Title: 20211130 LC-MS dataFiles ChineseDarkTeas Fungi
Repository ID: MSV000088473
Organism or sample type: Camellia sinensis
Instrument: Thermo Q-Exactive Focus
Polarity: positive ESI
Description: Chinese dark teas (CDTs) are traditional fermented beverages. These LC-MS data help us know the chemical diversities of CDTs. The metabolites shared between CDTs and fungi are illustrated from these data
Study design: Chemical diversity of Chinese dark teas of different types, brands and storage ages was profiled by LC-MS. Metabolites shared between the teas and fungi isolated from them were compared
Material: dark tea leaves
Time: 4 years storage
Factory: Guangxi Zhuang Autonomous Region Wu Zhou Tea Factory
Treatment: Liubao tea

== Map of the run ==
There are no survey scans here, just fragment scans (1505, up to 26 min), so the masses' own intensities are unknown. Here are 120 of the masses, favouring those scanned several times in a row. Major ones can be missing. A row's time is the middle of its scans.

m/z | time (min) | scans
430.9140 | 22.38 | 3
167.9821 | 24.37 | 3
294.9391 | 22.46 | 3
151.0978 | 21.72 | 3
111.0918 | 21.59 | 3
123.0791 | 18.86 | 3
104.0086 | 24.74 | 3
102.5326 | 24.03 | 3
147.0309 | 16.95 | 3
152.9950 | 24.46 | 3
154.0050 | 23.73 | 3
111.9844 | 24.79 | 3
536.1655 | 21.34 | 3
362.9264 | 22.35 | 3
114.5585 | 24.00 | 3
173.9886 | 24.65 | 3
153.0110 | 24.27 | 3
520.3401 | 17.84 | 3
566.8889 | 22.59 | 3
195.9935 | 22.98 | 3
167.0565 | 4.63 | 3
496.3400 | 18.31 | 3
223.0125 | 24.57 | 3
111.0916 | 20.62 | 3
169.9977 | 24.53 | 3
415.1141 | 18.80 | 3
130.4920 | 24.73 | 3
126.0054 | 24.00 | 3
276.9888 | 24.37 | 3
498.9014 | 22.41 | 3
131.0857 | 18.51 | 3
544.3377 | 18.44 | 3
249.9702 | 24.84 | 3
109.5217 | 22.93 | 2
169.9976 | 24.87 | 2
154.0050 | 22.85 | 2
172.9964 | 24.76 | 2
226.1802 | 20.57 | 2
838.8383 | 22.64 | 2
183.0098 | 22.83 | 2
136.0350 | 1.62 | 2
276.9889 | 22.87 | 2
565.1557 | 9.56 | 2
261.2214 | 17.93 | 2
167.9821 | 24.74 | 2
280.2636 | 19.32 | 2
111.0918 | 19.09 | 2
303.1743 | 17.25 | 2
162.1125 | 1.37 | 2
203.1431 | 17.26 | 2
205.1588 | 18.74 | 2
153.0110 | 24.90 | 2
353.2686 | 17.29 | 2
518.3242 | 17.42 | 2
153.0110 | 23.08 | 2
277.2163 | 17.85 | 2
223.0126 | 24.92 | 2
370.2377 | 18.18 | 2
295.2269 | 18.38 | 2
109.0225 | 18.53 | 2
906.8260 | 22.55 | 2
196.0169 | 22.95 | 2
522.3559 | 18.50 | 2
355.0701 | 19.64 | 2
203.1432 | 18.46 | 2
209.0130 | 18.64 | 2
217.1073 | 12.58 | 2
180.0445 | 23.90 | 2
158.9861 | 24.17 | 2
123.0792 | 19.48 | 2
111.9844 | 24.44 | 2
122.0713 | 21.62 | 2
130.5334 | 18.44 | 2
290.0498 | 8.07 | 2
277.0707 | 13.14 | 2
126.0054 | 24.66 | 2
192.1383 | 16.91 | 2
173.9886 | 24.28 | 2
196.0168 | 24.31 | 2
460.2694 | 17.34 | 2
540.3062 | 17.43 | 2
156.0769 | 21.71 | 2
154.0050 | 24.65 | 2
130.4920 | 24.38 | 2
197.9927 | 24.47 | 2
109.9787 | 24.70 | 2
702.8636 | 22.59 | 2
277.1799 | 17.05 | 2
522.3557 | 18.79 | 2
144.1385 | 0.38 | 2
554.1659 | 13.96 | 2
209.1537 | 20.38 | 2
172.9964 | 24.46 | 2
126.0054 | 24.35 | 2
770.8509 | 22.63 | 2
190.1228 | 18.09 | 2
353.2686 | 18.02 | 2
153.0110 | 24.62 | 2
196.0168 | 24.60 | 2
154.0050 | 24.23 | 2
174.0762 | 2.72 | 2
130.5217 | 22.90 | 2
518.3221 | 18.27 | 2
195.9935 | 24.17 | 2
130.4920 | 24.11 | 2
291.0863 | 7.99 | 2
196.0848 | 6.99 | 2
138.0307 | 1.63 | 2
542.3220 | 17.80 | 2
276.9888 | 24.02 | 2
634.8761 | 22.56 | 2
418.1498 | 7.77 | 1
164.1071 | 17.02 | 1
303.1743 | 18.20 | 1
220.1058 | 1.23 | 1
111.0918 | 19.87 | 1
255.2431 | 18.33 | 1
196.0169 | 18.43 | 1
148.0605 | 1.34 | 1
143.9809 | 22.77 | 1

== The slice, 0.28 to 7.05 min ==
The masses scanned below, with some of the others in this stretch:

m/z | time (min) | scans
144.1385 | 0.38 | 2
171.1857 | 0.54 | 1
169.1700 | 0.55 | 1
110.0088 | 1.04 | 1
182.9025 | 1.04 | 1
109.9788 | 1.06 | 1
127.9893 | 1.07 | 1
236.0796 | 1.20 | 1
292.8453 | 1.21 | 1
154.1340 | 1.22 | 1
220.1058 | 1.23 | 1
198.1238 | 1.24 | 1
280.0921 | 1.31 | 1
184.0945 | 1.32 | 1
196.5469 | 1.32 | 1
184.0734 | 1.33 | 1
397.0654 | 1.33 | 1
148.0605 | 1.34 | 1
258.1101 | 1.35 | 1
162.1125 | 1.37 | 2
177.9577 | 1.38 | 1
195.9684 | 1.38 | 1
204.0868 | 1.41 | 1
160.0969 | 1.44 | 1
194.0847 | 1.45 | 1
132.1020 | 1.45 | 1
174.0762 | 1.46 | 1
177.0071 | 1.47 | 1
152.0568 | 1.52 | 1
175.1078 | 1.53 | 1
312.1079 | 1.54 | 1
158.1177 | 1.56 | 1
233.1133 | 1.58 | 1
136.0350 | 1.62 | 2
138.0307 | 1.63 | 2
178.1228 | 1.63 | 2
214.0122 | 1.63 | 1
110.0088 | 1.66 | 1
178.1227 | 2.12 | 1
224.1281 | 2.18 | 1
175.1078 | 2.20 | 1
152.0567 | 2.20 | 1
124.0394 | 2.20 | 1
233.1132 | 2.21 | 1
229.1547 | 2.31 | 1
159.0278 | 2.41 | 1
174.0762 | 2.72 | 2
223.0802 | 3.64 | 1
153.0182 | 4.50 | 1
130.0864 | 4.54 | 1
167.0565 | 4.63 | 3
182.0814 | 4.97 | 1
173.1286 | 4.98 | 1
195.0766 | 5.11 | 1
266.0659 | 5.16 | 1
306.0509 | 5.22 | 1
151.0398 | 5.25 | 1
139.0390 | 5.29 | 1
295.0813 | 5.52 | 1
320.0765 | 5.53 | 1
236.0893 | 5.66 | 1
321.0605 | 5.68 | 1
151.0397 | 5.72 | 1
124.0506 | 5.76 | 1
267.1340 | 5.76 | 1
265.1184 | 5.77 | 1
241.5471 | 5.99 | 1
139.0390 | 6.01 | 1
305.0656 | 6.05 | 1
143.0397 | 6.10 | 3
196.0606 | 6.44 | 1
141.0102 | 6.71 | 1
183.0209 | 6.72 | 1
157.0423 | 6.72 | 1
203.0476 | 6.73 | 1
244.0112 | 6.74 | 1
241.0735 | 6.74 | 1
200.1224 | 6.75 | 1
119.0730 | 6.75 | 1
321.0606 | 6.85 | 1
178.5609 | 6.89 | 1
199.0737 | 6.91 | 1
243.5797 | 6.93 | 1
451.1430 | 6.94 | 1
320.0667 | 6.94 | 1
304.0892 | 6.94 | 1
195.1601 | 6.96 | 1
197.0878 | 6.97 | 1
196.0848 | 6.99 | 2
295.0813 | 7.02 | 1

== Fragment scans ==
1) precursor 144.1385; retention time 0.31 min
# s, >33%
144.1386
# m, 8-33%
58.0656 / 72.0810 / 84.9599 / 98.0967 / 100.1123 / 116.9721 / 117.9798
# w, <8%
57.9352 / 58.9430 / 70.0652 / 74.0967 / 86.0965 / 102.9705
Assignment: The ion is C8H18NO+.
Assigned peaks:
- 58.0656: C3H8N+ loss of C5H10O
- 70.0652: C4H8N+ loss of C4H10O
- 72.0810: C4H10N+ loss of C4H8O
- 74.0967: C4H12N+ loss of C4H6O
- 86.0965: C5H12N+ loss of C3H6O
- 98.0967: C6H12N+ loss of C2H6O
- 100.1123: C6H14N+ loss of C2H4O
- 144.1386: precursor

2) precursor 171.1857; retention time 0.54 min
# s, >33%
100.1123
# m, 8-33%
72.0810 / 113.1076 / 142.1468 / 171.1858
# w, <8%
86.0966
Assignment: The ion is C10H23N2+.
Assigned peaks:
- 72.0810: C4H10N+ loss of C6H13N
- 86.0966: C5H12N+ loss of C5H11N
- 100.1123: C6H14N+ loss of C4H9N
- 113.1076: C6H13N2+ loss of C4H10
- 171.1858: precursor

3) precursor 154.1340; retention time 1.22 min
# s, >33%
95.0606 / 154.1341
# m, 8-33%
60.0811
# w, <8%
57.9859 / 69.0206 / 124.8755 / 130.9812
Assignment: The ion is C8H16N3+. May be an in-source fragment.
Assigned peaks:
- 60.0811: C3H10N+ loss of C5H6N2
- 95.0606: C5H7N2+ loss of C3H9N
- 154.1341: precursor

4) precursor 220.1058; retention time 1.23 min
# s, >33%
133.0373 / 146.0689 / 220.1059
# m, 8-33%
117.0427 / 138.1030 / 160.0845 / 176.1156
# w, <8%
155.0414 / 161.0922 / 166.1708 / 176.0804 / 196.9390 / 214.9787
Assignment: Likely formula C9H15N3O2 ([M+Na]+, ion C9H15N3NaO2+).
Candidates for C9H15N3O2 [M+Na]+, with the chance of each:
- Hercynine, C[N+](C)(C)C(Cc1cnc[nH]1)C(=O)[O-] 0.35
- 2-[ethyl(methyl)amino]-3-(1H-imidazol-5-yl)propanoic acid, CCN(C)C(Cc1cnc[nH]1)C(=O)O 0.10
- not listed 0.55
Assigned peaks:
- 117.0427: C5H6N2Na+
- 133.0373: C5H6N2NaO+ loss of C4H9NO
- 138.1030: C7H12N3+ loss of C2H3NaO2
- 146.0689: C6H9N3Na+ loss of C3H6O2
- 160.0845: C7H11N3Na+ loss of C2H4O2
- 176.0804: C7H11N3NaO+ loss of C2H4O
- 176.1156: C8H15N3Na+ loss of CO2
- 220.1059: precursor

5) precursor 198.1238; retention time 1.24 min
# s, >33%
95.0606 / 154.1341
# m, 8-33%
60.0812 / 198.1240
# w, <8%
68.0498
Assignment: Elutes with scan 4, and the two masses fit one molecule, C9H15N3O2, as [M+Na]+ there and [M+H]+ here. [M+H]+ of C9H15N3O2, probably Hercynine, C[N+](C)(C)C(Cc1cnc[nH]1)C(=O)[O-]. Class: Carboxylic acids and derivatives.
Candidates for C9H15N3O2 [M+H]+, with the chance of each:
- Hercynine, C[N+](C)(C)C(Cc1cnc[nH]1)C(=O)[O-] 0.71
- not listed 0.29
Assigned peaks:
- 60.0812: C3H10N+ protonated trimethylamine
- 68.0498: C4H6N+
- 95.0606: C5H7N2+
- 154.1341: C8H16N3+ loss of CO2
- 198.1240: precursor

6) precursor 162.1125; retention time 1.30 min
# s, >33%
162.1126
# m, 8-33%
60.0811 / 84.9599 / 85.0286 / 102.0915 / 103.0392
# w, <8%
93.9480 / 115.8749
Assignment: The ion is C7H16NO3+.
Assigned peaks:
- 60.0811: C3H10N+
- 85.0286: C4H5O2+
- 102.0915: C5H12NO+ loss of C2H4O2
- 103.0392: C4H7O3+ loss of C3H9N
- 162.1126: precursor

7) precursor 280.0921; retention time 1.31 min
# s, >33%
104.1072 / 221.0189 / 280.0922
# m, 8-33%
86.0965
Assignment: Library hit: Glycero-3-phosphocholine; C8H20NO6P; [M+Na]+; C[N+](C)(C)CCOP(=O)([O-])OCC(O)CO. No standard was run, so an isomer is possible.
Assigned peaks:
- 86.0965: C5H12N+
- 104.1072: C5H14NO+ choline
- 221.0189: C5H11NaO6P+ loss of C3H9N
- 280.0922: precursor

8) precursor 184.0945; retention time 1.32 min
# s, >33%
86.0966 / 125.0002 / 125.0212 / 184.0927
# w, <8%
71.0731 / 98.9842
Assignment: [M+Na]+ of C7H15NO3; best candidate, uncertain: Carnitine, C[N+](C)(C)CC(O)CC(=O)O.
Candidates for C7H16NO3 [M+Na]+, with the chance of each:
- Carnitine, C[N+](C)(C)CC(O)CC(=O)O 0.63
- not listed 0.37
Assigned peaks:
- 86.0966: C5H12N+ loss of C2H3NaO3
- 125.0212: C4H6NaO3+ loss of C3H9N
- 184.0927: precursor

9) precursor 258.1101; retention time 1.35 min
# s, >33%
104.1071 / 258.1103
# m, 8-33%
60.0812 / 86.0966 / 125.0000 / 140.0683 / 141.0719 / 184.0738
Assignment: Comes out with scan 7, and together they fit one molecule, C8H20NO6P, as [M+Na]+ there and [M+H]+ here. Level 2: Glycero-3-phosphocholine | C8H20NO6P | [M+H]+ | C[N+](C)(C)CCOP(=O)([O-])OCC(O)CO.
Assigned peaks:
- 60.0812: C3H10N+
- 86.0966: C5H12N+
- 104.1071: C5H14NO+
- 125.0000: C2H6O4P+
- 184.0738: C5H15NO4P+ loss of C3H6O2
- 258.1103: precursor

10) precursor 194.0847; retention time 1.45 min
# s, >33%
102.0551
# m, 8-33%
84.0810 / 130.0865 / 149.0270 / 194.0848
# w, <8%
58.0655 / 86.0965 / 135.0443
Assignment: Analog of Methionine sulfoxide (CS(=O)CCC(N)C(=O)O); mass difference +28.0313, +C2H4. So [M+H]+ of C7H15NO3S. The formula is firmer than the structure.
Assigned peaks:
- 58.0655: C3H8N+
- 84.0810: C5H10N+
- 86.0965: C5H12N+
- 102.0551: C4H8NO2+ loss of C3H8OS
- 130.0865: C6H12NO2+ loss of CH4OS
- 149.0270: C5H9O3S+ loss of C2H7N
- 194.0848: precursor

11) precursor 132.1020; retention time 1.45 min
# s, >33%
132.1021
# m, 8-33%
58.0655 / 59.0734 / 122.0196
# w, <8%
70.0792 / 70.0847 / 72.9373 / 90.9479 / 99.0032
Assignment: The ion is C6H14NO2+.
Candidates, with the chance of each:
- Alanine betaine, CC(C(=O)[O-])[N+](C)(C)C as [M+H]+ 0.38
- Beta-alanine betaine, C[N+](C)(C)CCC(=O)[O-] as [M+H]+ 0.05
- (3-hydroxy-2-oxopropyl)-trimethylazanium, C[N+](C)(C)CC(=O)CO as [M]+ 0.05
- (1-hydroxy-2-oxopropyl)-trimethylazanium, CC(=O)C(O)[N+](C)(C)C as [M]+ 0.04
- not listed 0.48
Assigned peaks:
- 58.0655: C3H8N+ loss of C3H6O2
- 132.1021: precursor

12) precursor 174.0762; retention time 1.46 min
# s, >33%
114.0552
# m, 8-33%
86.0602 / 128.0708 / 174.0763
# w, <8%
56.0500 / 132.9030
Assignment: Likely formula C7H11NO4 ([M+H]+, ion C7H12NO4+).
Candidates for C7H11NO4 [M+H]+, with the chance of each:
- O=C(O)CCN1CCC1C(=O)O (in silico) 0.17
- 5-carboxymethylproline, O=C(O)CC1CCC(C(=O)O)N1 0.04
- not listed 0.79
Assigned peaks:
- 56.0500: C3H6N+
- 86.0602: C4H8NO+ loss of C3H4O3
- 114.0552: C5H8NO2+ loss of C2H4O2
- 128.0708: C6H10NO2+ loss of CH2O2
- 174.0763: precursor

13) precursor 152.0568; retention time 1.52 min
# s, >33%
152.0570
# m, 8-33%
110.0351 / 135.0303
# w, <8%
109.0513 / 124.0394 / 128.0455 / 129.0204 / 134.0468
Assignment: [M+H]+, C5H5N5O, Nc1nc(=O)c2[nH]cnc2[nH]1, guanine [level 2] Isomers are not excluded.
Assigned peaks:
- 109.0513: C4H5N4+ loss of HNCO
- 110.0351: C4H4N3O+ loss of CH2N2
- 134.0468: C5H4N5+ loss of H2O
- 135.0303: C5H3N4O+ loss of NH3
- 152.0570: precursor

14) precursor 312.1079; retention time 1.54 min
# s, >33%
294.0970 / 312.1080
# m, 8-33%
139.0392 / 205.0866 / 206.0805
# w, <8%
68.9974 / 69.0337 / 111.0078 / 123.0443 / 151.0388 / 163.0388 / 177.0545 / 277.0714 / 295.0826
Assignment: The ion is C14H18NO7+.
Assigned peaks:
- 68.9974: C3HO2+
- 69.0337: C4H5O+
- 111.0078: C5H3O3+
- 123.0443: C7H7O2+
- 139.0392: C7H7O3+
- 151.0388: C8H7O3+
- 163.0388: C9H7O3+
- 177.0545: C10H9O3+
- 205.0866: C12H13O3+
- 277.0714: C14H13O6+ loss of H2O + NH3
- 294.0970: C14H16NO6+ loss of H2O
- 295.0826: C14H15O7+ loss of NH3
- 312.1080: precursor

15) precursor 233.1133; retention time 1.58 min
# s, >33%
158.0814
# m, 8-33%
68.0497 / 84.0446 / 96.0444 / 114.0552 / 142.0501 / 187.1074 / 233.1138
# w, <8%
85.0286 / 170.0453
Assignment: Likely formula C9H16N2O5 ([M+H]+, ion C9H17N2O5+). Class: Carboxylic acids and derivatives.
Assigned peaks:
- 68.0497: C4H6N+
- 84.0446: C4H6NO+
- 85.0286: C4H5O2+
- 96.0444: C5H6NO+
- 114.0552: C5H8NO2+
- 142.0501: C6H8NO3+ loss of C3H9NO2
- 158.0814: C7H12NO3+ loss of C2H5NO2
- 170.0453: C7H8NO4+
- 187.1074: C8H15N2O3+ loss of CH2O2
- 233.1138: precursor

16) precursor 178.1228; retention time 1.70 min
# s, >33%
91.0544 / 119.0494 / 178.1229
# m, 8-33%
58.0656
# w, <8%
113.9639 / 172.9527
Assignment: The ion is C11H16NO+.
Candidates for C11H16NO [M]+, with the chance of each:
- (3-formylphenyl)methyl-trimethylazanium, C[N+](C)(C)Cc1cccc(C=O)c1 0.34
- (2-formylphenyl)methyl-trimethylazanium, C[N+](C)(C)Cc1ccccc1C=O 0.27
- trimethyl(phenacyl)azanium, C[N+](C)(C)CC(=O)c1ccccc1 0.16
- (4-formylphenyl)methyl-trimethylazanium, C[N+](C)(C)Cc1ccc(C=O)cc1 0.04
- not listed 0.19
Assigned peaks:
- 58.0656: C3H8N+
- 91.0544: C7H7+ loss of C4H9NO
- 119.0494: C8H7O+ loss of C3H9N
- 178.1229: precursor

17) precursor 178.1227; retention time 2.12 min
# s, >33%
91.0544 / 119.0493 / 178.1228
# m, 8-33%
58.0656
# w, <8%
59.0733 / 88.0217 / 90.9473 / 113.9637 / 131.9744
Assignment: The ion is C11H16NO+.
Candidates for C11H16NO [M]+, with the chance of each:
- (3-formylphenyl)methyl-trimethylazanium, C[N+](C)(C)Cc1cccc(C=O)c1 0.34
- (2-formylphenyl)methyl-trimethylazanium, C[N+](C)(C)Cc1ccccc1C=O 0.27
- trimethyl(phenacyl)azanium, C[N+](C)(C)CC(=O)c1ccccc1 0.16
- (4-formylphenyl)methyl-trimethylazanium, C[N+](C)(C)Cc1ccc(C=O)cc1 0.04
- not listed 0.19
Assigned peaks:
- 58.0656: C3H8N+
- 91.0544: C7H7+ loss of C4H9NO
- 119.0493: C8H7O+ loss of C3H9N
- 178.1228: precursor

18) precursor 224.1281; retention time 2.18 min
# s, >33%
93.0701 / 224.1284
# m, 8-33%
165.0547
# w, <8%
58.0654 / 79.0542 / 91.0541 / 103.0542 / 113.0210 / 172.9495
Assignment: The ion is C12H18NO3+.
Candidates for C12H18NO3 [M]+, with the chance of each:
- tyrosine betaine, C[N+](C)(C)C(Cc1ccc(O)cc1)C(=O)O 0.10
- C[N+](C)(C)CC(OC(=O)O)c1ccccc1 (in silico) 0.05
- not listed 0.85
Assigned peaks:
- 58.0654: C3H8N+
- 79.0542: C6H7+
- 91.0541: C7H7+
- 93.0701: C7H9+
- 103.0542: C8H7+
- 165.0547: C9H9O3+ loss of C3H9N
- 224.1284: precursor

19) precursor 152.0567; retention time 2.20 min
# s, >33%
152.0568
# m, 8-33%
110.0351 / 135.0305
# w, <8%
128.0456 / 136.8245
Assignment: The ion is C5H6N5O+.
Assigned peaks:
- 110.0351: C4H4N3O+ loss of CH2N2
- 135.0305: C5H3N4O+ loss of NH3
- 152.0568: precursor

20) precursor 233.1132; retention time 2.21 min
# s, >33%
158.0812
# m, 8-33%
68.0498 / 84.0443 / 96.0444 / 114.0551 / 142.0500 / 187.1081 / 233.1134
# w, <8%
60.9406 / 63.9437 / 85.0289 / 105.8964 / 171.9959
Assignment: Likely formula C9H16N2O5 ([M+H]+, ion C9H17N2O5+).
Assigned peaks:
- 68.0498: C4H6N+
- 84.0443: C4H6NO+
- 85.0289: C4H5O2+
- 96.0444: C5H6NO+
- 114.0551: C5H8NO2+
- 142.0500: C6H8NO3+ loss of C3H9NO2
- 158.0812: C7H12NO3+ loss of C2H5NO2
- 187.1081: C8H15N2O3+ loss of CH2O2
- 233.1134: precursor

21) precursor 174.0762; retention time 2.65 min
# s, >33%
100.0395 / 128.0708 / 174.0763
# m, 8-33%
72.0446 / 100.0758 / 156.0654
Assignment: The ion is C7H12NO4+.
Assigned peaks:
- 72.0446: C3H6NO+
- 100.0395: C4H6NO2+ loss of C3H6O2
- 100.0758: C5H10NO+ loss of C2H2O3
- 128.0708: C6H10NO2+ loss of CH2O2
- 156.0654: C7H10NO3+ loss of H2O
- 174.0763: precursor

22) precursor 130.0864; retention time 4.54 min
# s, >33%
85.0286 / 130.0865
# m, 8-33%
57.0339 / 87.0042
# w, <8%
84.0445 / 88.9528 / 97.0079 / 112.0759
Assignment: The ion is C6H12NO2+.
Assigned peaks:
- 57.0339: C3H5O+ loss of C3H7NO
- 84.0445: C4H6NO+ loss of C2H6O
- 85.0286: C4H5O2+ loss of C2H7N
- 112.0759: C6H10NO+ loss of H2O
- 130.0865: precursor

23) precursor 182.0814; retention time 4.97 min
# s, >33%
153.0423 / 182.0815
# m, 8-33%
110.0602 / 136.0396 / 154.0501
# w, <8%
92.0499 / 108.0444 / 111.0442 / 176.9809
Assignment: Likely formula C9H11NO3 ([M+H]+, ion C9H12NO3+).
Assigned peaks:
- 92.0499: C6H6N+ loss of C3H6O3
- 108.0444: C6H6NO+ loss of C3H6O2
- 110.0602: C6H8NO+ loss of C3H4O2
- 111.0442: C6H7O2+ loss of C3H5NO
- 136.0396: C7H6NO2+ loss of C2H6O
- 153.0423: C7H7NO3+•
- 154.0501: C7H8NO3+ loss of C2H4
- 182.0815: precursor

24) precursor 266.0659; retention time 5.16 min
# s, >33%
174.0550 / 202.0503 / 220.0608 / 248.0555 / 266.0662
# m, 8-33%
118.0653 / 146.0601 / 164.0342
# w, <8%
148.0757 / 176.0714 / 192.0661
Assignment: Likely formula C12H11NO6 ([M+H]+, ion C12H12NO6+).
Assigned peaks:
- 118.0653: C8H8N+
- 146.0601: C9H8NO+
- 148.0757: C9H10NO+
- 164.0342: C8H6NO3+
- 174.0550: C10H8NO2+ loss of C2H4O4
- 176.0714: C10H10NO2+ loss of C2H2O4
- 192.0661: C10H10NO3+ loss of C2H2O3
- 202.0503: C11H8NO3+ loss of CH2O2 + H2O
- 220.0608: C11H10NO4+ loss of CH2O2
- 248.0555: C12H10NO5+ loss of H2O
- 266.0662: precursor

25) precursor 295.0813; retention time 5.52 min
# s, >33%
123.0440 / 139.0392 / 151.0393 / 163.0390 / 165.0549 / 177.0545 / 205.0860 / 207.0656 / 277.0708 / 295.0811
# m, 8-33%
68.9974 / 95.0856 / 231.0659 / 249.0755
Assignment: The ion is C14H15O7+.
Assigned peaks:
- 68.9974: C3HO2+
- 95.0856: C7H11+
- 123.0440: C7H7O2+
- 139.0392: C7H7O3+
- 151.0393: C8H7O3+
- 163.0390: C9H7O3+
- 165.0549: C9H9O3+
- 177.0545: C10H9O3+
- 205.0860: C12H13O3+ loss of C2H2O4
- 207.0656: C11H11O4+ loss of C3H4O3
- 231.0659: C13H11O4+ loss of CH2O2 + H2O
- 249.0755: C13H13O5+ loss of CH2O2
- 277.0708: C14H13O6+ loss of H2O
- 295.0811: precursor

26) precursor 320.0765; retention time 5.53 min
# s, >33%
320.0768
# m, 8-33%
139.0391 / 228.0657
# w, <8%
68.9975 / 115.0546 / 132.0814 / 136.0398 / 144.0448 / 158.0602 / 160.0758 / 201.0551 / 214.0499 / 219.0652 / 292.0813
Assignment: Ion formula probably C15H14NO7+.
Assigned peaks:
- 68.9975: C3HO2+
- 115.0546: C9H7+
- 132.0814: C9H10N+
- 136.0398: C7H6NO2+
- 139.0391: C7H7O3+
- 144.0448: C9H6NO+
- 158.0602: C10H8NO+
- 160.0758: C10H10NO+
- 201.0551: C12H9O3+
- 214.0499: C12H8NO3+
- 219.0652: C12H11O4+
- 228.0657: C13H10NO3+ loss of C2H4O4
- 292.0813: C14H14NO6+ loss of CO
- 320.0768: precursor

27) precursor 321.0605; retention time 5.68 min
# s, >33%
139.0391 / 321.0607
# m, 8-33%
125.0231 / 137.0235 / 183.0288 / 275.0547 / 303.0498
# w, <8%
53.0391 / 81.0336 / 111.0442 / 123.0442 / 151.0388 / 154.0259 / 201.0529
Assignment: The ion is C15H13O8+.
Assigned peaks:
- 53.0391: C4H5+
- 81.0336: C5H5O+
- 111.0442: C6H7O2+
- 123.0442: C7H7O2+
- 125.0231: C6H5O3+
- 137.0235: C7H5O3+
- 139.0391: C7H7O3+
- 151.0388: C8H7O3+
- 183.0288: C8H7O5+
- 275.0547: C14H11O6+ loss of CH2O2
- 303.0498: C15H11O7+ loss of H2O
- 321.0607: precursor

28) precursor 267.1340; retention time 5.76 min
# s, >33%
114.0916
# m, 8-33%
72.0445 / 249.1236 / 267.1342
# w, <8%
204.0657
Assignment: Likely formula C13H18N2O4 ([M+H]+, ion C13H19N2O4+).
Assigned peaks:
- 72.0445: C3H6NO+
- 114.0916: C6H12NO+
- 204.0657: C11H10NO3+
- 249.1236: C13H17N2O3+ loss of H2O
- 267.1342: precursor

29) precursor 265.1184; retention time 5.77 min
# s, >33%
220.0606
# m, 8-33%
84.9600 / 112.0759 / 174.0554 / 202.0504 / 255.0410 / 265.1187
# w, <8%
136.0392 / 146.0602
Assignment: Likely formula C13H16N2O4 ([M+H]+, ion C13H17N2O4+). Class: Benzene and substituted derivatives.
Assigned peaks:
- 112.0759: C6H10NO+
- 136.0392: C7H6NO2+
- 146.0602: C9H8NO+
- 174.0554: C10H8NO2+ loss of C3H9NO2
- 202.0504: C11H8NO3+
- 220.0606: C11H10NO4+ loss of C2H7N
- 265.1187: precursor

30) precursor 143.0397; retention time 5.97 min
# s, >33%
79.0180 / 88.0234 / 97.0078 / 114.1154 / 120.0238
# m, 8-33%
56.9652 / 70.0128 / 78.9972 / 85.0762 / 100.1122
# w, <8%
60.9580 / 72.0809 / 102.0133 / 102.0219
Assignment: No confident match or formula.

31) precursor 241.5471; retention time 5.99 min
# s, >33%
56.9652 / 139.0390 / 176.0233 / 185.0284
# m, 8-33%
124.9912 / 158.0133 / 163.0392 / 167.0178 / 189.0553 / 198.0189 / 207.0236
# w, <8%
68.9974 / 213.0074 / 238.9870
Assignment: Unknown.

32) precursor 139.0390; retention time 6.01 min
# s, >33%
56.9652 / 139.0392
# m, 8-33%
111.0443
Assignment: The ion is C7H7O3+. A better scan would help confirm this.

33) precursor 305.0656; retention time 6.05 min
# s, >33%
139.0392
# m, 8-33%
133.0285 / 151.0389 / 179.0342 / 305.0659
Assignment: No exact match. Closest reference: teadenol A, C=C1C=C(C(=O)O)OC2Cc3c(O)cc(O)cc3OC12 ([M+H]+ 277.0707), shifted by +27.9949 (+CO). So [M+H]+ of C15H12O7. The scaffold is a hypothesis.
Assigned peaks:
- 133.0285: C8H5O2+
- 139.0392: C7H7O3+
- 151.0389: C8H7O3+
- 179.0342: C9H7O4+
- 305.0659: precursor

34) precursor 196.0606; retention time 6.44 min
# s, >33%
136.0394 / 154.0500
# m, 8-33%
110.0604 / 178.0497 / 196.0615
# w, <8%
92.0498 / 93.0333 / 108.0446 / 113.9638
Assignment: Likely formula C9H9NO4 ([M+H]+, ion C9H10NO4+).
Candidates for C9H9NO4 [M+H]+, with the chance of each:
- 3-Acetamido-4-hydroxybenzoic acid, CC(=O)Nc1cc(C(=O)O)ccc1O 0.33
- 4-acetamido-3-hydroxybenzoic acid, CC(=O)Nc1ccc(C(=O)O)cc1O 0.04
- not listed 0.63
Assigned peaks:
- 92.0498: C6H6N+
- 93.0333: C6H5O+
- 108.0446: C6H6NO+ loss of C3H4O3
- 110.0604: C6H8NO+ loss of C3H2O3
- 136.0394: C7H6NO2+ loss of C2H4O2
- 154.0500: C7H8NO3+ loss of C2H2O
- 178.0497: C9H8NO3+ loss of H2O
- 196.0615: precursor

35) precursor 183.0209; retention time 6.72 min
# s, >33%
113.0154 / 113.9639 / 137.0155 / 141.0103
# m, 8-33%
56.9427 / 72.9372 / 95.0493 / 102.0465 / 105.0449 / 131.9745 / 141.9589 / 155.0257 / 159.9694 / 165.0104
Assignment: Likely formula C9H7ClO2 ([M+H]+, ion C9H8ClO2+).
Candidates for C9H7ClO2 [M+H]+, with the chance of each:
- 4-(2-chlorophenyl)oxetan-2-one, O=C1CC(c2ccccc2Cl)O1 0.07
- O=C1CC(c2ccc(Cl)cc2)O1 (in silico) 0.06
- not listed 0.87
Assigned peaks:
- 95.0493: C6H7O+ loss of C3HClO
- 102.0465: C8H6+•
- 113.0154: C6H6Cl+ loss of C3H2O2
- 137.0155: C8H6Cl+ loss of CH2O2
- 141.0103: C7H6ClO+ loss of C2H2O
- 155.0257: C8H8ClO+ loss of CO
- 165.0104: C9H6ClO+ loss of H2O

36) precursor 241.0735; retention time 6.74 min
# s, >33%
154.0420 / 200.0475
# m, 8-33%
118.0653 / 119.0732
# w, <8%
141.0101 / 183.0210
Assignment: The ion is C11H14ClN2O2+. Class: Carboxylic acids and derivatives.
Assigned peaks:
- 118.0653: C8H8N+
- 119.0732: C8H9N+•
- 141.0101: C7H6ClO+
- 154.0420: C8H9ClN+ loss of C3H5NO2
- 183.0210: C9H8ClO2+ loss of C2H6N2
- 200.0475: C9H11ClNO2+ loss of C2H3N

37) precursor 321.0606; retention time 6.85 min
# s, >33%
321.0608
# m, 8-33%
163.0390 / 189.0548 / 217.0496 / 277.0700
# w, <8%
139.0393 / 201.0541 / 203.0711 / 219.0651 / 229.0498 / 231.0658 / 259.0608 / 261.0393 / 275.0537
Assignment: The ion is C15H13O8+.
Candidates for C15H12O8 [M+H]+, with the chance of each:
- O=C(O)CC1OC(=O)C=C1C1COc2cc(O)cc(O)c2C1=O 0.18
- O=C(O)CC12OC(=O)CC1OC1C(=O)c3c(O)cccc3OC12 (in silico) 0.07
- not listed 0.75
Assigned peaks:
- 139.0393: C7H7O3+
- 163.0390: C9H7O3+
- 189.0548: C11H9O3+
- 201.0541: C12H9O3+
- 203.0711: C12H11O3+
- 217.0496: C12H9O4+
- 219.0651: C12H11O4+
- 229.0498: C13H9O4+ loss of C2H4O4
- 231.0658: C13H11O4+ loss of C2H2O4
- 259.0608: C14H11O5+ loss of CH2O3
- 261.0393: C13H9O6+ loss of C2H4O2
- 321.0608: precursor

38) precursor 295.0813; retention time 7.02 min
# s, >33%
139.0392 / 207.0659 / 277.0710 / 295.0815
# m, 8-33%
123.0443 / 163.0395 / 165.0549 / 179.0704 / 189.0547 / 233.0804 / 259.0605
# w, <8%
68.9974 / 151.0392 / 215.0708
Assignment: Likely formula C14H14O7 ([M+H]+, ion C14H15O7+).
Assigned peaks:
- 68.9974: C3HO2+
- 123.0443: C7H7O2+
- 139.0392: C7H7O3+
- 151.0392: C8H7O3+
- 163.0395: C9H7O3+
- 165.0549: C9H9O3+
- 179.0704: C10H11O3+
- 189.0547: C11H9O3+
- 207.0659: C11H11O4+ loss of C3H4O3
- 215.0708: C13H11O3+ loss of CH4O4
- 233.0804: C13H13O4+ loss of CH2O3
- 259.0605: C14H11O5+ loss of 2 H2O
- 277.0710: C14H13O6+ loss of H2O
- 295.0815: precursor

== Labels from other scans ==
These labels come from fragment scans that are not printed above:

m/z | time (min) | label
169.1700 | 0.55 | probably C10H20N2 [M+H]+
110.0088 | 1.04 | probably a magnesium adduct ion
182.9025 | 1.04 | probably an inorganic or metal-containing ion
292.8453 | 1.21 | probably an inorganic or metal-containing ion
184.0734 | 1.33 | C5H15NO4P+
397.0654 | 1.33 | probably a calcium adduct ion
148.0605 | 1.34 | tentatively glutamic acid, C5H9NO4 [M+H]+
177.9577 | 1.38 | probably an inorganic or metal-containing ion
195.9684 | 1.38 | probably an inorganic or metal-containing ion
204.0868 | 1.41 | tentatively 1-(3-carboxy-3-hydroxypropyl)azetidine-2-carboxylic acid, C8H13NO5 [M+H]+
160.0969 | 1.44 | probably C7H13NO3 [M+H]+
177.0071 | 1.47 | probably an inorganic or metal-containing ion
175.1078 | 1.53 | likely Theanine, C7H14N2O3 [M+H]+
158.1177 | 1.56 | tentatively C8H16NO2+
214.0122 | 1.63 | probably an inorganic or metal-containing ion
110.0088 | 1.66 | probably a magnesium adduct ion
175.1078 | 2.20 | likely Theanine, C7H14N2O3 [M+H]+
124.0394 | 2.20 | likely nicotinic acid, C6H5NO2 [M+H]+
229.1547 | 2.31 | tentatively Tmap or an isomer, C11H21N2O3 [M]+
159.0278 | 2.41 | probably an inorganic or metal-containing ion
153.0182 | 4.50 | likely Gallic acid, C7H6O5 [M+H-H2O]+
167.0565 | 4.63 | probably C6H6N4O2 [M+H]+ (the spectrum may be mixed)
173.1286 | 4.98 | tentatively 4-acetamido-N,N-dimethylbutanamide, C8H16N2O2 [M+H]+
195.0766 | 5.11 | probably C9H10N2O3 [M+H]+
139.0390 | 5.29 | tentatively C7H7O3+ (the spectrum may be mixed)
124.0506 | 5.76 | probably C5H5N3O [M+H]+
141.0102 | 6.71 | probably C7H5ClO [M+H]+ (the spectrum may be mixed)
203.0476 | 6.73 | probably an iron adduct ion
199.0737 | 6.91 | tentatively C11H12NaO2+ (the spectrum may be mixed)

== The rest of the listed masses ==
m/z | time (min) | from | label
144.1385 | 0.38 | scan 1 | C8H18NO+
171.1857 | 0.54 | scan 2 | C10H23N2+
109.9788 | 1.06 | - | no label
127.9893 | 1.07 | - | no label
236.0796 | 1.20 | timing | probably [M+K]+ of the molecule that gives 198.1238 (likely Hercynine)
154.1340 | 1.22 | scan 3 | C8H16N3+
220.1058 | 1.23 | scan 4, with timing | probably [M+Na]+ of the molecule that gives 198.1238 (likely Hercynine)
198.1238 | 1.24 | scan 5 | likely Hercynine, C9H15N3O2 [M+H]+
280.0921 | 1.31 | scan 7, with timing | probably [M+Na]+ of the molecule that gives 258.1101 (putatively Glycero-3-phosphocholine)
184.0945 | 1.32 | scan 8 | tentatively Carnitine, C7H15NO3 [M+Na]+
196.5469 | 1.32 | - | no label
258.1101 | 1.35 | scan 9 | putatively Glycero-3-phosphocholine, C8H20NO6P [M+H]+
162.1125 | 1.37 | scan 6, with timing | probably [M+H]+ of the molecule that gives 184.0945 (tentatively Carnitine)
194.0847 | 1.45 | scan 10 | probably C7H15NO3S [M+H]+
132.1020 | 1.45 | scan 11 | C6H14NO2+
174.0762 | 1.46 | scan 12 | probably C7H11NO4 [M+H]+
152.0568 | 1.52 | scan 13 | putatively guanine, C5H5N5O [M+H]+
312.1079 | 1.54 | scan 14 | C14H18NO7+
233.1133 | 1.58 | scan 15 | probably C9H16N2O5 [M+H]+
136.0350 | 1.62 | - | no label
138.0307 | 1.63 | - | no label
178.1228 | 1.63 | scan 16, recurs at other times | C11H16NO+ (perhaps background, or a peak's tail)
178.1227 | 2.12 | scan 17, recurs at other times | C11H16NO+ (perhaps background, or a peak's tail)
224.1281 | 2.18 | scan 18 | C12H18NO3+
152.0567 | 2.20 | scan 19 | C5H6N5O+
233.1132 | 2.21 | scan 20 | probably C9H16N2O5 [M+H]+
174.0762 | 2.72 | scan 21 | C7H12NO4+
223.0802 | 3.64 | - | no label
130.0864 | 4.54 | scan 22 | C6H12NO2+
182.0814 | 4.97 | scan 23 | probably C9H11NO3 [M+H]+
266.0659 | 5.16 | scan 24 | probably C12H11NO6 [M+H]+
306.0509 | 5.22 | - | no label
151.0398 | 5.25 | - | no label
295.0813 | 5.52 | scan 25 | C14H15O7+
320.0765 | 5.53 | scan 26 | tentatively C15H14NO7+
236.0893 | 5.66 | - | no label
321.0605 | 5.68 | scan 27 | C15H13O8+
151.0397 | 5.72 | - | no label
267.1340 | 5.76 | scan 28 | probably C13H18N2O4 [M+H]+
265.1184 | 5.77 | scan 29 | probably C13H16N2O4 [M+H]+
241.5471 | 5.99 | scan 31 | no label
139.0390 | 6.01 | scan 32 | probably C7H7O3+
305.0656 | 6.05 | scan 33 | probably C15H12O7 [M+H]+
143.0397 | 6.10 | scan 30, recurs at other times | no label (perhaps background, or a peak's tail)
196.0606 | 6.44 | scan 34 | probably C9H9NO4 [M+H]+
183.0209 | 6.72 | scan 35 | probably C9H7ClO2 [M+H]+
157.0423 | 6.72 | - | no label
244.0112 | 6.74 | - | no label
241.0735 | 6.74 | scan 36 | C11H14ClN2O2+
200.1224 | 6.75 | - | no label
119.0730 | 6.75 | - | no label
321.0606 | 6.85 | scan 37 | C15H13O8+
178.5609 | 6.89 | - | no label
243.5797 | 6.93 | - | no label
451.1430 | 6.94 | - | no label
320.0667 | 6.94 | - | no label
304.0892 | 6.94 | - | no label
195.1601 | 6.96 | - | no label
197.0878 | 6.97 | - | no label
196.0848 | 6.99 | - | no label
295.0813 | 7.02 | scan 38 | probably C14H14O7 [M+H]+

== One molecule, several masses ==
- At 1.24 min, 3 masses probably come from one molecule, likely Hercynine (C9H15N3O2): 198.1238 [M+H]+, 220.1058 [M+Na]+ and 236.0796 [M+K]+.
- At 1.32 min, 2 masses probably come from one molecule, tentatively Carnitine (C7H15NO3): 184.0945 [M+Na]+ and 162.1125 [M+H]+.
- At 1.35 min, 2 masses probably come from one molecule, putatively Glycero-3-phosphocholine (C8H20NO6P): 258.1101 [M+H]+ and 280.0921 [M+Na]+.